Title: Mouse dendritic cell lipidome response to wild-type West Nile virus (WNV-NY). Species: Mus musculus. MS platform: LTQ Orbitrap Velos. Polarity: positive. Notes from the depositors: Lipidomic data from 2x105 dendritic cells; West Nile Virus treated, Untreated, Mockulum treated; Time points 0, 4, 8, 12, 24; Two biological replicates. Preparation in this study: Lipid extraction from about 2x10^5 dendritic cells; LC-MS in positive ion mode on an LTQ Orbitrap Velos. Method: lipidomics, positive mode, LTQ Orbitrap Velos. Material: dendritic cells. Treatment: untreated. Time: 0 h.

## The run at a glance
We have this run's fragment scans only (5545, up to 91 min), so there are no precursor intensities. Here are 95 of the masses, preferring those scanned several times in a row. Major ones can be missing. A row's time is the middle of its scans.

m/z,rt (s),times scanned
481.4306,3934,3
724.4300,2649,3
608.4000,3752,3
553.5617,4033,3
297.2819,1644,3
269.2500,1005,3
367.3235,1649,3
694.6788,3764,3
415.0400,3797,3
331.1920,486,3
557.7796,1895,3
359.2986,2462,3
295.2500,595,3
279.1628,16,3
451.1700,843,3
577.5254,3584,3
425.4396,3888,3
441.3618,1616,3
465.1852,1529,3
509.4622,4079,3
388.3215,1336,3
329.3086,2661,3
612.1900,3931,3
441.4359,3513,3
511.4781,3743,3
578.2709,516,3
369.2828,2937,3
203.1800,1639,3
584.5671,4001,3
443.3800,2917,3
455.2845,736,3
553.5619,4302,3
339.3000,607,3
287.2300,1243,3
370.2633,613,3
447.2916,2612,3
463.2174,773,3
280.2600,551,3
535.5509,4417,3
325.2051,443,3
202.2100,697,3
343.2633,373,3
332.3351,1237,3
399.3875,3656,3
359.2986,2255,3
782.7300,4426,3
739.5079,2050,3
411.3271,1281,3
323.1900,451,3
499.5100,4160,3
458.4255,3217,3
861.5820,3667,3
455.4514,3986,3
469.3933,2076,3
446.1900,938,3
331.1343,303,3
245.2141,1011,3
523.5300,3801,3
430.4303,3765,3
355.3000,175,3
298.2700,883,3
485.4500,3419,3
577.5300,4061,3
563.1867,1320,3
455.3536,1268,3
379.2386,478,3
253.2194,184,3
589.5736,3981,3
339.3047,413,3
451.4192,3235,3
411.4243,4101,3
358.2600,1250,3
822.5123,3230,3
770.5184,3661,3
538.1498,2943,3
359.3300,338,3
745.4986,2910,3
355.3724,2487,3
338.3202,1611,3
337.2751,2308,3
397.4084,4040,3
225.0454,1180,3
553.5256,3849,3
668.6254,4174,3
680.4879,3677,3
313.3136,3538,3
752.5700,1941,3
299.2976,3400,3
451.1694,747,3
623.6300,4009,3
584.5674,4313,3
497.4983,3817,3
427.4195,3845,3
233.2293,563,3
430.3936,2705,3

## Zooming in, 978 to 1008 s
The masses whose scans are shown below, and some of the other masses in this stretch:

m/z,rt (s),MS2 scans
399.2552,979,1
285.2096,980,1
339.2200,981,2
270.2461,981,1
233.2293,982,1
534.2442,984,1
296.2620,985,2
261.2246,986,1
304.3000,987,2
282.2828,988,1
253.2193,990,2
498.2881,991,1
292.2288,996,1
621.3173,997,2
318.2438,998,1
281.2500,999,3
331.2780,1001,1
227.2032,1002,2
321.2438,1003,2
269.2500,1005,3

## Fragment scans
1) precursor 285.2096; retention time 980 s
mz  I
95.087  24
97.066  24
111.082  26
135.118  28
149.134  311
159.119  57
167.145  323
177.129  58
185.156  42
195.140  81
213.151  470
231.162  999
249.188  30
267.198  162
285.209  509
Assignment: Likely formula C16H28O4 ([M+H]+, ion C16H29O4+). Estimated probability 0.75.
Ranked candidates for C16H28O4 [M+H]+:
  1,6-dioxacyclooctadecane-7,18-dione, O=C1CCCCCCCCCCC(=O)OCCCCO1 (0.17)
  3-methyl-1,5-dioxacycloheptadecane-6,17-dione, CC1COC(=O)CCCCCCCCCCC(=O)OC1 (0.16)
  not listed (0.67)
Peak formulas, by exact mass:
  149.134 = C11H17+
  167.145 = C11H19O+
  185.156 = C11H21O2+
  195.140 = C12H19O2+ (C4H10O2 lost)
  213.151 = C12H21O3+ (C4H8O lost)
  231.162 = C12H23O4+ (C4H6 lost)
  267.198 = C16H27O3+ (H2O lost)
  285.209 = C16H29O4+ (precursor)

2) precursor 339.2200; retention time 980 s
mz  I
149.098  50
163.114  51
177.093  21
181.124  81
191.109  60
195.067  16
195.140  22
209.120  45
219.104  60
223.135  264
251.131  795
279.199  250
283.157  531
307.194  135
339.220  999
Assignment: Likely formula C19H30O5 ([M+H]+, ion C19H31O5+). Estimated probability 0.84.
Peak formulas, by exact mass:
  149.098 = C10H13O+
  163.114 = C11H15O+
  181.124 = C11H17O2+
  191.109 = C12H15O2+
  209.120 = C12H17O3+
  223.135 = C13H19O3+
  251.131 = C14H19O4+ (C5H12O lost)
  279.199 = C17H27O3+ (C2H4O2 lost)
  283.157 = C15H23O5+ (C4H8 lost)
  307.194 = C18H27O4+ (CH4O lost)
  339.220 = C19H31O5+ (precursor)

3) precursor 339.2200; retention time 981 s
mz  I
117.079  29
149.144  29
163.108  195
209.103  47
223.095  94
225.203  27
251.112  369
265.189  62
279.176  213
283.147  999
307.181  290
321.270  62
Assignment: Ion formula C19H31O5+; adduct and structure open. This scan alone may not settle the call. Much of the strong signal is not assigned to this ion.

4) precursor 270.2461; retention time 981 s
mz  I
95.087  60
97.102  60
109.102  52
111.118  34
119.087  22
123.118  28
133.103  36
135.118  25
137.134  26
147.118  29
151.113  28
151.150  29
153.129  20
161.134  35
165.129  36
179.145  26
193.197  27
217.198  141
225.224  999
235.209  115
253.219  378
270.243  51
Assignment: Tentative composition C16H32NO2+. Estimated probability 0.78.
Peak formulas, by exact mass:
  95.087 = C7H11+
  97.102 = C7H13+
  109.102 = C8H13+
  217.198 = C16H25+ (2 H2O + NH3 lost)
  225.224 = C15H29O+ (CH3NO lost)
  235.209 = C16H27O+ (H2O + NH3 lost)
  253.219 = C16H29O2+ (NH3 lost)
  270.243 = C16H32NO2+ (precursor)

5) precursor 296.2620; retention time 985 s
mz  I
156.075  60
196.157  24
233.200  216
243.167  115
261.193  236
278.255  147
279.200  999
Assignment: Tentative composition C18H34NO2+. This scan alone may not settle the call. Much of the strong signal is not assigned to this ion.

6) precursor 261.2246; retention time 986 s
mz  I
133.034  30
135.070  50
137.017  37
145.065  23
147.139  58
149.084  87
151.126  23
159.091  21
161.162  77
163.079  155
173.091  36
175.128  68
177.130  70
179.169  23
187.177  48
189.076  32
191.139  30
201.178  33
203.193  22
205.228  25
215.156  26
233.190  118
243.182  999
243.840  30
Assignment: Tentative composition C18H29O+. Possibly formed in the source. Much of the strong signal is not assigned to this ion.

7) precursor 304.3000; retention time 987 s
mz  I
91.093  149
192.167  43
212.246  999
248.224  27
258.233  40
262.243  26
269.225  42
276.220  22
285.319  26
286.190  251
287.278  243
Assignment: Tentative composition C21H38N+. This scan alone may not settle the call.

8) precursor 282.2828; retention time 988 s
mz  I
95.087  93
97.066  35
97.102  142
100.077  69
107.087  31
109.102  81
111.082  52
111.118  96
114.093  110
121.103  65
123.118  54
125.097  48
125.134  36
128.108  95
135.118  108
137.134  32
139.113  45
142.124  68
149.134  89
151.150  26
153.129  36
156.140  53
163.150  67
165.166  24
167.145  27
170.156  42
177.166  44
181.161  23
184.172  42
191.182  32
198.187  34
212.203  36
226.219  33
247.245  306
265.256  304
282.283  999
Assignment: Likely formula C18H35NO ([M+H]+, ion C18H36NO+). This scan alone may not settle the call. Estimated probability 0.73.
Peak formulas, by exact mass:
  95.087 = C7H11+
  97.066 = C6H9O+
  97.102 = C7H13+
  100.077 = C5H10NO+
  107.087 = C8H11+
  109.102 = C8H13+
  111.082 = C7H11O+
  111.118 = C8H15+
  114.093 = C6H12NO+
  121.103 = C9H13+
  123.118 = C9H15+
  125.097 = C8H13O+
  125.134 = C9H17+
  128.108 = C7H14NO+
  135.118 = C10H15+
  137.134 = C10H17+
  139.113 = C9H15O+
  142.124 = C8H16NO+
  149.134 = C11H17+
  151.150 = C11H19+
  153.129 = C10H17O+
  156.140 = C9H18NO+
  165.166 = C12H21+
  167.145 = C11H19O+
  170.156 = C10H20NO+
  181.161 = C12H21O+
  184.172 = C11H22NO+ (C7H14 lost)
  198.187 = C12H24NO+ (C6H12 lost)
  212.203 = C13H26NO+ (C5H10 lost)
  226.219 = C14H28NO+ (C4H8 lost)
  247.245 = C18H31+ (H2O + NH3 lost)
  265.256 = C18H33O+ (NH3 lost)
  282.283 = C18H36NO+ (precursor)

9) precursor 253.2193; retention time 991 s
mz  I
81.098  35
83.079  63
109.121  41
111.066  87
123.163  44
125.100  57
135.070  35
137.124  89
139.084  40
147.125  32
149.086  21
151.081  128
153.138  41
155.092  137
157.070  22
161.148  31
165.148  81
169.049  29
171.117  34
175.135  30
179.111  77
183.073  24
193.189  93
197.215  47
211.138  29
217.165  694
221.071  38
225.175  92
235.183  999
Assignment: Tentative composition C16H29O2+. This scan alone may not settle the call. Much of the strong signal is not assigned to this ion.

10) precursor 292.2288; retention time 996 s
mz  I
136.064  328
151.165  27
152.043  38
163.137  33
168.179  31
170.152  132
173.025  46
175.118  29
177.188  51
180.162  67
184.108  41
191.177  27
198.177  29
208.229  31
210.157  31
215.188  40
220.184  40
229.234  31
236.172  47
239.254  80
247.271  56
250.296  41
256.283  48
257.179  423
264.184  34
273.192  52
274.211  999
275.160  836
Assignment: Tentative composition C16H31NNaO2+. This ion alone may not settle the call. Much of the strong signal is not assigned to this ion.

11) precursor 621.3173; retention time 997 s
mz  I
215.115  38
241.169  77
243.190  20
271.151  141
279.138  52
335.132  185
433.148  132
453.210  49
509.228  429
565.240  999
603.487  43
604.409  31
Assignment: Ion formula C33H51O7P2+; adduct and structure open. This scan alone may not settle the call. Much of the strong signal is not assigned to this ion.

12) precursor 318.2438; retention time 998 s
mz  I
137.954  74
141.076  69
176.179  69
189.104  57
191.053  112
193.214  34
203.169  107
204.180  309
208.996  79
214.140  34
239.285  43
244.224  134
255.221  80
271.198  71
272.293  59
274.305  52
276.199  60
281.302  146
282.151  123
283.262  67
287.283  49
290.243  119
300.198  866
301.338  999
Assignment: Ion formula C18H33NNaO2+; adduct and structure open. This ion alone may not settle the call.

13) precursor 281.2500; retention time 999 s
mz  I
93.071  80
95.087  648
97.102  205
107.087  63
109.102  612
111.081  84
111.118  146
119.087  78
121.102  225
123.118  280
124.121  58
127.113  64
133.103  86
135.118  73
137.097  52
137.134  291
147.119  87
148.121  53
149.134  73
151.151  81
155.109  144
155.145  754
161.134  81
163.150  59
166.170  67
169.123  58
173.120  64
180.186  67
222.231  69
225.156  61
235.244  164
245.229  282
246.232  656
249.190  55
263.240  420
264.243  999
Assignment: Ion formula C18H33O2+; adduct and structure open. Estimated probability 0.99.
Peak formulas, by exact mass:
  93.071 = C7H9+
  95.087 = C7H11+
  97.102 = C7H13+
  107.087 = C8H11+
  109.102 = C8H13+
  111.081 = C7H11O+
  111.118 = C8H15+
  119.087 = C9H11+
  121.102 = C9H13+
  123.118 = C9H15+
  127.113 = C8H15O+
  133.103 = C10H13+
  135.118 = C10H15+
  137.097 = C9H13O+
  137.134 = C10H17+
  147.119 = C11H15+
  149.134 = C11H17+
  151.151 = C11H19+
  155.109 = C9H15O2+
  155.145 = C10H19O+
  163.150 = C12H19+
  169.123 = C10H17O2+
  235.244 = C17H31+ (CH2O2 lost)
  245.229 = C18H29+ (2 H2O lost)
  263.240 = C18H31O+ (H2O lost)

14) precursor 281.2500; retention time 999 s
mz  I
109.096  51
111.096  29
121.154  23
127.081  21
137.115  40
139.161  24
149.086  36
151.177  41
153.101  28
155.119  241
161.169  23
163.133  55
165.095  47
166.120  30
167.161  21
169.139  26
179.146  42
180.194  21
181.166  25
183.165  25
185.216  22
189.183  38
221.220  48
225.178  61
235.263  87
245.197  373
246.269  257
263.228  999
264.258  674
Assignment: Ion formula C18H33O2+; adduct and structure open. This scan alone may not settle the call. Much of the strong signal is not assigned to this ion.

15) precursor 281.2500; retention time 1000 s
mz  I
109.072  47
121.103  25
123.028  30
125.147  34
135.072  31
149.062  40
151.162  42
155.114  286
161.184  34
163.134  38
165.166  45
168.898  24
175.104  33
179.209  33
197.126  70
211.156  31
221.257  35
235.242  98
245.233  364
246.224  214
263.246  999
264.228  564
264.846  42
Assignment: Tentative composition C18H33O2+. This scan alone may not settle the call. Much of the strong signal is not assigned to this ion.

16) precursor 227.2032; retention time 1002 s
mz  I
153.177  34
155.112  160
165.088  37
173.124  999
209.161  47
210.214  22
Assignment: Ion formula C14H27O2+; adduct and structure open. This scan alone may not settle the call. Much of the strong signal is not assigned to this ion.

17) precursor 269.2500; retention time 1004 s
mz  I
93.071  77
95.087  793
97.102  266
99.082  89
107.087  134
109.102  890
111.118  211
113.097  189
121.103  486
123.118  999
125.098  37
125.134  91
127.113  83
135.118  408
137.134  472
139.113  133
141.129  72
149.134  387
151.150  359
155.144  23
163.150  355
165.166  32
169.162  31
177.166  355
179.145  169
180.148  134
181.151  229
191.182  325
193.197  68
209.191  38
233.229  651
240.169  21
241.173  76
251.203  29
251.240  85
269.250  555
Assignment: Likely formula C17H32O2 ([M+H]+, ion C17H33O2+). Estimated probability 0.83.
Peak formulas, by exact mass:
  93.071 = C7H9+
  95.087 = C7H11+
  97.102 = C7H13+
  99.082 = C6H11O+
  107.087 = C8H11+
  109.102 = C8H13+
  111.118 = C8H15+
  113.097 = C7H13O+
  121.103 = C9H13+
  123.118 = C9H15+
  125.134 = C9H17+
  127.113 = C8H15O+
  135.118 = C10H15+
  137.134 = C10H17+
  139.113 = C9H15O+
  141.129 = C9H17O+
  151.150 = C11H19+
  191.182 = C14H23+
  193.197 = C14H25+ (C3H8O2 lost)
  233.229 = C17H29+ (2 H2O lost)
  251.240 = C17H31O+ (H2O lost)
  269.250 = C17H33O2+ (precursor)

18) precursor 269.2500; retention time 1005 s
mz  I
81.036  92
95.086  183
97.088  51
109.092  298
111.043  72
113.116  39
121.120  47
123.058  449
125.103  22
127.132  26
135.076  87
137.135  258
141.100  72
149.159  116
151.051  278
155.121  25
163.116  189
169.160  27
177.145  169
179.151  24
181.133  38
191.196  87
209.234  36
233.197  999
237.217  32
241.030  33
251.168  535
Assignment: Tentative composition C17H33O2+. This scan alone may not settle the call. Much of the strong signal is not assigned to this ion.

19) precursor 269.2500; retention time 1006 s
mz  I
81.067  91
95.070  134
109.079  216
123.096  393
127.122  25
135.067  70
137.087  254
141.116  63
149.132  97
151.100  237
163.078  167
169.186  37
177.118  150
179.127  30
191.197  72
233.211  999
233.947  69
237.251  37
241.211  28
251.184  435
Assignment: Ion formula C17H33O2+; adduct and structure open. This scan alone may not settle the call. Much of the strong signal is not assigned to this ion.

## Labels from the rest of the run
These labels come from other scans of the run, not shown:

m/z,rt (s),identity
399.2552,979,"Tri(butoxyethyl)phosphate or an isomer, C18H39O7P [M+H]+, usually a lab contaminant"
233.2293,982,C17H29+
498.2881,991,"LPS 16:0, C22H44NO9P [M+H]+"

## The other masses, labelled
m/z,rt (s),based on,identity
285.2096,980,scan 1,probably C16H28O4 [M+H]+
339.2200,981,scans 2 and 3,probably C19H30O5 [M+H]+
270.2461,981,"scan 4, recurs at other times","tentatively C16H32NO2+ (perhaps background, or a peak's tail)"
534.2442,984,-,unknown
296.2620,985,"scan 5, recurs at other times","tentatively C18H34NO2+ (the spectrum may be mixed) (perhaps background, or a peak's tail)"
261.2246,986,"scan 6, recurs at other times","tentatively C18H29O+ (the spectrum may be mixed) (perhaps background, or a peak's tail)"
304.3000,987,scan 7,tentatively C21H38N+
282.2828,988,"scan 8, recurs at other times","probably C18H35NO [M+H]+ (perhaps background, or a peak's tail)"
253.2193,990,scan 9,tentatively C16H29O2+ (the spectrum may be mixed)
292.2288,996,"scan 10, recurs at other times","tentatively C16H31NNaO2+ (the spectrum may be mixed) (perhaps background, or a peak's tail)"
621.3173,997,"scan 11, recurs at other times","probably C33H51O7P2+ (the spectrum may be mixed) (perhaps background, or a peak's tail)"
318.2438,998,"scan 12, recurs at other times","probably C18H33NNaO2+ (perhaps background, or a peak's tail)"
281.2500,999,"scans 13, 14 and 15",C18H33O2+
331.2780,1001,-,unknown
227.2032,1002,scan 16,probably C14H27O2+ (the spectrum may be mixed)
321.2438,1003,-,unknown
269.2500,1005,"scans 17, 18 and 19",probably C17H32O2 [M+H]+